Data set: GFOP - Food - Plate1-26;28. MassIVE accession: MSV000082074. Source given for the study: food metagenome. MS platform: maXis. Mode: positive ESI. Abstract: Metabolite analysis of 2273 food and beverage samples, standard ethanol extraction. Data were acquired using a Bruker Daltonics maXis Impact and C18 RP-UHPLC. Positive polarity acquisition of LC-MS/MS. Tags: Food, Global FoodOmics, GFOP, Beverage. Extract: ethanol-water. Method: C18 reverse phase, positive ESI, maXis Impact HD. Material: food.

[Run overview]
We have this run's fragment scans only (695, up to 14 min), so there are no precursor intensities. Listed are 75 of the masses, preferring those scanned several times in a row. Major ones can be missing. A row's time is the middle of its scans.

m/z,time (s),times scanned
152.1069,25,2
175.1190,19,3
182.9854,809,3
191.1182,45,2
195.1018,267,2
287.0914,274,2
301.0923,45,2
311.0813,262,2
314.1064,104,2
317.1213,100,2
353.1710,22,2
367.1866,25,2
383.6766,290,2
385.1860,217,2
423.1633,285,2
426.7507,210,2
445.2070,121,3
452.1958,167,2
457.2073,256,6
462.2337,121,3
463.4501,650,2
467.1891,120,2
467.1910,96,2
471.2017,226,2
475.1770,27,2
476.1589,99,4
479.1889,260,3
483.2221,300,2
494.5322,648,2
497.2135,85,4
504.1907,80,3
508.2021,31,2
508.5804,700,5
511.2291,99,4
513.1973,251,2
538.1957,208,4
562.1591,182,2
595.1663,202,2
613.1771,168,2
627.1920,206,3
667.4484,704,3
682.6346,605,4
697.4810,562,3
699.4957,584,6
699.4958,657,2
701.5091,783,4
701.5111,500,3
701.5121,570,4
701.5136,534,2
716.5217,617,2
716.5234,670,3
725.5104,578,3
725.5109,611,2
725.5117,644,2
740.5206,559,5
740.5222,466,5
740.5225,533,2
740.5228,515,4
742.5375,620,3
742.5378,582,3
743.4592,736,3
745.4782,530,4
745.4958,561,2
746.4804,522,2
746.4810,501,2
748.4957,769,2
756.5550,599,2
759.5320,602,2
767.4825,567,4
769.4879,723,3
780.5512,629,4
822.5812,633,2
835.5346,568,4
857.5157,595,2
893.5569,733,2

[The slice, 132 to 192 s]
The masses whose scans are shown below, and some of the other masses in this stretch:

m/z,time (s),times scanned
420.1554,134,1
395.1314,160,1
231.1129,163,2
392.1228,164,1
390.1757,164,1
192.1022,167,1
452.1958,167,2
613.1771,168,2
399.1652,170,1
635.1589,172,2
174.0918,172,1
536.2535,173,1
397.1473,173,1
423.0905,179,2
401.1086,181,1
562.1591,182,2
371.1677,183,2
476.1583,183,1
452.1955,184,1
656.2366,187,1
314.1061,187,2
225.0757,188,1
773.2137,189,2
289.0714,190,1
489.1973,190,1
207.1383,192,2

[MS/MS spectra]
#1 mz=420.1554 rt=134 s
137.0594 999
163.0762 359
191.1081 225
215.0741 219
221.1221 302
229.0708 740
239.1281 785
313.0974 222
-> Tentative formulas, best first: C20H26ClF3NO3+ 0.73. If right, neutral C20H25ClF3NO3, [M+H]+. Under C20H26ClF3NO3+: peaks explained: 313.0974 C17H17ClF3+, 191.1081 C9H16FO3+, 137.0594 C8H9O2+. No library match.

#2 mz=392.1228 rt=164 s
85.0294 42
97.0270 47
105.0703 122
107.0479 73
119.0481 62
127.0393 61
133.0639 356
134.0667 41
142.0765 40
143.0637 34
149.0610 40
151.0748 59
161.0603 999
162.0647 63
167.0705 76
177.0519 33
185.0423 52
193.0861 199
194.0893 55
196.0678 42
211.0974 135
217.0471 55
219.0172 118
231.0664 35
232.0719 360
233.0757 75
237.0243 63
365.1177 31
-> By mass alone: 167.0705 C9H11O3+, 127.0393 C6H7O3+, 105.0703 C8H9+. Formula: undetermined. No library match.

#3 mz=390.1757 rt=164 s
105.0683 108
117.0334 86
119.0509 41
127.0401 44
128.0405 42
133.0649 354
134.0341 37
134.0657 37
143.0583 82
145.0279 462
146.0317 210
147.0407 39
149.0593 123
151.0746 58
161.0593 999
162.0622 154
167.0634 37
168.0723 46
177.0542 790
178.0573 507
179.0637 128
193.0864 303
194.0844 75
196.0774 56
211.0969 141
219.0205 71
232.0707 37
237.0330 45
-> Likely Syringin, COc1cc(C=CCO)cc(OC)c1OC1OC(CO)C(O)C(O)C1O or a close isomer (C17H24O9, [M+NH4]+). Confidence 0.89.
Candidates for C17H24O9 [M+NH4]+, with the chance of each: Syringin, COc1cc(C=CCO)cc(OC)c1OC1OC(CO)C(O)C(O)C1O 28%; COc1cc(C=CCO)cc(CO)c1OC1OC(CO)C(O)C(O)C1O 10%; COc1ccc(C=CCO)c(OC)c1OC1OC(CO)C(O)C(O)C1O 5%; C=CC(O)c1cc(OC)c(OC2OC(CO)C(O)C(O)C2O)c(OC)c1 4%; something else 53%
Peak formulas, by exact mass: 211.0969 = C11H15O4+ (C6H13NO5 lost); 193.0864 = C11H13O3+ (C6H15NO6 lost); 177.0542 = C10H9O3+; 161.0593 = C10H9O2+; 151.0746 = C9H11O2+; 149.0593 = C9H9O2+; 145.0279 = C9H5O2+; 133.0649 = C9H9O+; 117.0334 = C8H5O+

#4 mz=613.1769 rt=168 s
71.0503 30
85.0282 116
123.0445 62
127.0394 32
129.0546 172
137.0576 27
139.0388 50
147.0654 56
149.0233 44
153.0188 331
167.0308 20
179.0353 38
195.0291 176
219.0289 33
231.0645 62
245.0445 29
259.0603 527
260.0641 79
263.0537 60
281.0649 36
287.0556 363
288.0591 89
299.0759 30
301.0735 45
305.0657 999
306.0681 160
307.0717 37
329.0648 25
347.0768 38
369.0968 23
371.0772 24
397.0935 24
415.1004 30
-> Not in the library, but it fragments like a known compound (CC1OC(OCC2OC(Oc3cc(O)cc4c3C(=O)C(O)(Cc3ccc(O)cc3)O4)C(O)C(O)C2O)C(O)C(O)C1O) offset by +15.9949 = +O. (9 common, 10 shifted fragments) So [M+H]+ of C27H32O16. The scaffold is a hypothesis.
Peak formulas, by exact mass: 305.0657 = C15H13O7+; 287.0556 = C15H11O6+; 259.0603 = C14H11O5+; 231.0645 = C13H11O4+; 153.0188 = C7H5O4+; 149.0233 = C8H5O3+; 147.0654 = C6H11O4+; 129.0546 = C6H9O3+; 127.0394 = C6H7O3+; 123.0445 = C7H7O2+; 85.0282 = C4H5O2+

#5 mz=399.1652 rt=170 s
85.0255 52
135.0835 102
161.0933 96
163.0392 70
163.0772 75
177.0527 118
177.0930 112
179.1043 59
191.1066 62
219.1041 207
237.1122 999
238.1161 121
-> Likely formula C19H26O9 ([M+H]+, ion C19H27O9+). This scan alone may not settle the call. Confidence 0.83.
Peak formulas, by exact mass: 237.1122 = C13H17O4+ (C6H10O5 lost); 191.1066 = C12H15O2+; 163.0392 = C9H7O3+

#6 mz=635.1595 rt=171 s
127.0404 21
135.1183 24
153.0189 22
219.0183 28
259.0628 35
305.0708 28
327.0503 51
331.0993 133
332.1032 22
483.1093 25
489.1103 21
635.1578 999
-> Comes out with scan 4, and the two masses fit one molecule, C27H32O16, as [M+H]+ there and [M+Na]+ here. The ion is then C27H32NaO16+.
Peak formulas, by exact mass: 635.1578 = precursor; 483.1093 = C19H24NaO13+ (C8H8O3 lost); 331.0993 = C12H20NaO9+; 327.0503 = C17H11O7+; 305.0708 = C8H17O12+; 153.0189 = C7H5O4+

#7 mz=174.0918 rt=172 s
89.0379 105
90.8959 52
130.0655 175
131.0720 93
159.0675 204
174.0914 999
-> Likely formula C11H11NO ([M+H]+, ion C11H12NO+). Confidence 0.91. Likely class: Quinolines and derivatives.
Candidates for C11H11NO [M+H]+, with the chance of each: 8-Methoxy-2-methylquinoline, COc1cccc2ccc(C)nc12 22%; 6-Methoxyquinaldine, COc1ccc2nc(C)ccc2c1 4%; something else 74%
Peak formulas, by exact mass: 174.0914 = precursor; 159.0675 = C10H9NO+•; 131.0720 = C9H9N+•; 130.0655 = C9H8N+ (C2H4O lost); 89.0379 = C7H5+ (C4H7NO lost)

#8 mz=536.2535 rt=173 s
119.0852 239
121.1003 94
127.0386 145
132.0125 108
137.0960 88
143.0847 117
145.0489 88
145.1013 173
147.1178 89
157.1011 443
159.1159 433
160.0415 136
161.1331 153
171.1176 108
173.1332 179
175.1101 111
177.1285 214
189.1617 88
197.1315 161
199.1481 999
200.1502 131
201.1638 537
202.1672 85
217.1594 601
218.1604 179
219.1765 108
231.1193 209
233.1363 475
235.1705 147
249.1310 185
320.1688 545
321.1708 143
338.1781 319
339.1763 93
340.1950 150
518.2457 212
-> Best ion formula, uncertain: C24H42NO10S+. Confidence 0.55.
Peak formulas, by exact mass: 340.1950 = C18H30NO3S+ (C6H12O7 lost); 338.1781 = C18H28NO3S+ (C6H14O7 lost); 249.1310 = C15H21OS+; 233.1363 = C15H21S+; 231.1193 = C15H19S+; 217.1594 = C15H21O+; 201.1638 = C15H21+; 199.1481 = C15H19+; 197.1315 = C15H17+; 173.1332 = C13H17+; 171.1176 = C13H15+; 161.1331 = C12H17+; 159.1159 = C12H15+; 157.1011 = C12H13+; 145.1013 = C11H13+; 145.0489 = C6H9O4+; 143.0847 = C11H11+; 137.0960 = C9H13O+; 127.0386 = C6H7O3+; 121.1003 = C9H13+; 119.0852 = C9H11+

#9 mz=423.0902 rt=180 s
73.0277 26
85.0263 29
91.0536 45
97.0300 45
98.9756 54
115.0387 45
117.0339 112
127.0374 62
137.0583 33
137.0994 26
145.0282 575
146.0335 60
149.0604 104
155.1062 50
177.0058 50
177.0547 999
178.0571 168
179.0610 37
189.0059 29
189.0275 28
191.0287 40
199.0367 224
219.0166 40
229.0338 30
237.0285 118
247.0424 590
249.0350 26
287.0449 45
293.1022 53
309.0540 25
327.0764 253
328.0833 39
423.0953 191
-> Likely formula C17H20O11 ([M+Na]+, ion C17H20NaO11+). Confidence 0.92.
Candidates for C17H20O11 [M+Na]+, with the chance of each: COc1cc(C=CC(=O)OC(C(=O)O)C(O)C(OC)C(O)C(=O)O)ccc1O 13%; something else 87%
Peak formulas, by exact mass: 293.1022 = C15H17O6+ (C2H3NaO5 lost); 247.0424 = C7H12NaO8+ (C10H8O3 lost); 199.0367 = C10H8NaO3+; 177.0547 = C10H9O3+; 155.1062 = C9H15O2+; 149.0604 = C9H9O2+; 145.0282 = C9H5O2+; 127.0374 = C4H8NaO3+; 117.0339 = C8H5O+; 115.0387 = C5H7O3+; 91.0536 = C7H7+

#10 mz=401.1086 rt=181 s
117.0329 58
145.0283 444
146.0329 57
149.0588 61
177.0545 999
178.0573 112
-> Appears at about the same time as scan 9, and the two masses fit one molecule, C17H20O11, as [M+Na]+ there and [M+H]+ here. So this ion is probably C17H21O11+.
Peak formulas, by exact mass: 177.0545 = C10H9O3+; 149.0588 = C9H9O2+; 145.0283 = C9H5O2+; 117.0329 = C8H5O+

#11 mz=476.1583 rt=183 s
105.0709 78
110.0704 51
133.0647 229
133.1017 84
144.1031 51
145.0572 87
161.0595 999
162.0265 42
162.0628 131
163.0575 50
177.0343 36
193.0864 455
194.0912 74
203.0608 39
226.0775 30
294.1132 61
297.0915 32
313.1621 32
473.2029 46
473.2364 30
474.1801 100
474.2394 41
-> Best ion formula, uncertain: C20H30NO10S+. Confidence 0.69.
Peak formulas, by exact mass: 193.0864 = C11H13O3+; 163.0575 = C10H11S+; 161.0595 = C10H9O2+; 133.1017 = C10H13+; 133.0647 = C9H9O+

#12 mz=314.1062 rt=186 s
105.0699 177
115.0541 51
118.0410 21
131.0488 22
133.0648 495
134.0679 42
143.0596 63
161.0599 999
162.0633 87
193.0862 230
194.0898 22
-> The ion is C14H20NO5S+. Confidence 0.99.
Peak formulas, by exact mass: 193.0862 = C11H13O3+ (C3H7NO2S lost); 161.0599 = C10H9O2+ (C4H11NO3S lost); 133.0648 = C9H9O+ (C5H11NO4S lost); 115.0541 = C9H7+ (C5H13NO5S lost); 105.0699 = C8H9+

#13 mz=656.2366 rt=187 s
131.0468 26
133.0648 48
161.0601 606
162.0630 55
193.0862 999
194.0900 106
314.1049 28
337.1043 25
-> Tentative formulas, best first: C37H35N3NaO7+ 0.10. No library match.

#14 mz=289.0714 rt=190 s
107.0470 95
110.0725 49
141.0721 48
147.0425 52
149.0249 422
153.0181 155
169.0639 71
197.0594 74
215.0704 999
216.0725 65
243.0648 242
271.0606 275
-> The ion is C15H13O6+. Confidence 1.00. Likely class: Flavonoids.
Peak formulas, by exact mass: 271.0606 = C15H11O5+ (H2O lost); 243.0648 = C14H11O4+ (CH2O2 lost); 215.0704 = C13H11O3+ (C2H2O3 lost); 197.0594 = C13H9O2+ (C2H4O4 lost); 169.0639 = C12H9O+ (C3H4O5 lost); 153.0181 = C7H5O4+ (C8H8O2 lost)

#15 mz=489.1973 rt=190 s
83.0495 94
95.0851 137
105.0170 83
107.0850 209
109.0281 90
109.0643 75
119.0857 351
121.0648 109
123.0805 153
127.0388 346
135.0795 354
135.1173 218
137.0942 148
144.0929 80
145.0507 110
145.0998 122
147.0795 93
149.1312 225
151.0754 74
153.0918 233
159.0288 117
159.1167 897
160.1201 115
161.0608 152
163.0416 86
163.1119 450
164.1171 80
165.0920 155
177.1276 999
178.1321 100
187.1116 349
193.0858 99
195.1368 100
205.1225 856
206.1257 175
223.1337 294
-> The ion is C22H33O12+. Confidence 0.99.
Peak formulas, by exact mass: 223.1337 = C13H19O3+; 205.1225 = C13H17O2+; 193.0858 = C11H13O3+; 187.1116 = C13H15O+; 177.1276 = C12H17O+; 163.1119 = C11H15O+; 159.1167 = C12H15+; 159.0288 = C6H7O5+; 153.0918 = C9H13O2+; 151.0754 = C9H11O2+; 147.0795 = C10H11O+; 135.1173 = C10H15+; 135.0795 = C9H11O+; 127.0388 = C6H7O3+; 123.0805 = C8H11O+; 121.0648 = C8H9O+; 119.0857 = C9H11+; 109.0643 = C7H9O+; 109.0281 = C6H5O2+; 107.0850 = C8H11+; 95.0851 = C7H11+; 83.0495 = C5H7O+

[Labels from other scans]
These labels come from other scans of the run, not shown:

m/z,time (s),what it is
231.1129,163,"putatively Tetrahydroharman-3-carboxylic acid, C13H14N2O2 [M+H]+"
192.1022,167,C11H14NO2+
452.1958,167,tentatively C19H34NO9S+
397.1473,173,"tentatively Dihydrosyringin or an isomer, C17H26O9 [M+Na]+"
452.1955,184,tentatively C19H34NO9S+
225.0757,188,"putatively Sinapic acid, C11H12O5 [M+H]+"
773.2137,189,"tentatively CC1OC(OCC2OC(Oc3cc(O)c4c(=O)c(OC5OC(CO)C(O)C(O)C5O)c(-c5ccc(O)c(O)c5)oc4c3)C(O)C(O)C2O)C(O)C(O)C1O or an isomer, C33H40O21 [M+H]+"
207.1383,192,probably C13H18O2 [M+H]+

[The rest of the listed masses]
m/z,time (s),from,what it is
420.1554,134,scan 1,unknown
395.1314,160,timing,probably [M+Na]+ of the molecule that gives 390.1757 (likely Syringin or an isomer)
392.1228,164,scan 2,unknown
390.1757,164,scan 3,"likely Syringin or an isomer, C17H24O9 [M+NH4]+"
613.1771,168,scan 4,probably C27H32O16 [M+H]+
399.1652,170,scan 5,probably C19H26O9 [M+H]+
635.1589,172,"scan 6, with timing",probably [M+Na]+ of the molecule that gives 613.1771 (C27H32O16)
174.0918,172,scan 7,probably C11H11NO [M+H]+
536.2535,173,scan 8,tentatively C24H42NO10S+
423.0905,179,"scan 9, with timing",probably [M+Na]+ of the molecule that gives 401.1086 (C17H20O11)
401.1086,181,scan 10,probably C17H20O11 [M+H]+
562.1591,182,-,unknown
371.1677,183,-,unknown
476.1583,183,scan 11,tentatively C20H30NO10S+
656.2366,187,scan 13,unknown
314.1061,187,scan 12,C14H20NO5S+
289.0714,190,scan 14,C15H13O6+
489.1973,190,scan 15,C22H33O12+

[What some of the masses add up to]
- At 164 s, 2 masses probably come from one molecule, likely Syringin or an isomer (C17H24O9): 390.1757 [M+NH4]+ and 395.1314 [M+Na]+.
- At 168 s, 2 masses probably come from one molecule, C27H32O16: 613.1771 [M+H]+ and 635.1589 [M+Na]+.
- At 181 s, 2 masses probably come from one molecule, C17H20O11: 401.1086 [M+H]+ and 423.0905 [M+Na]+.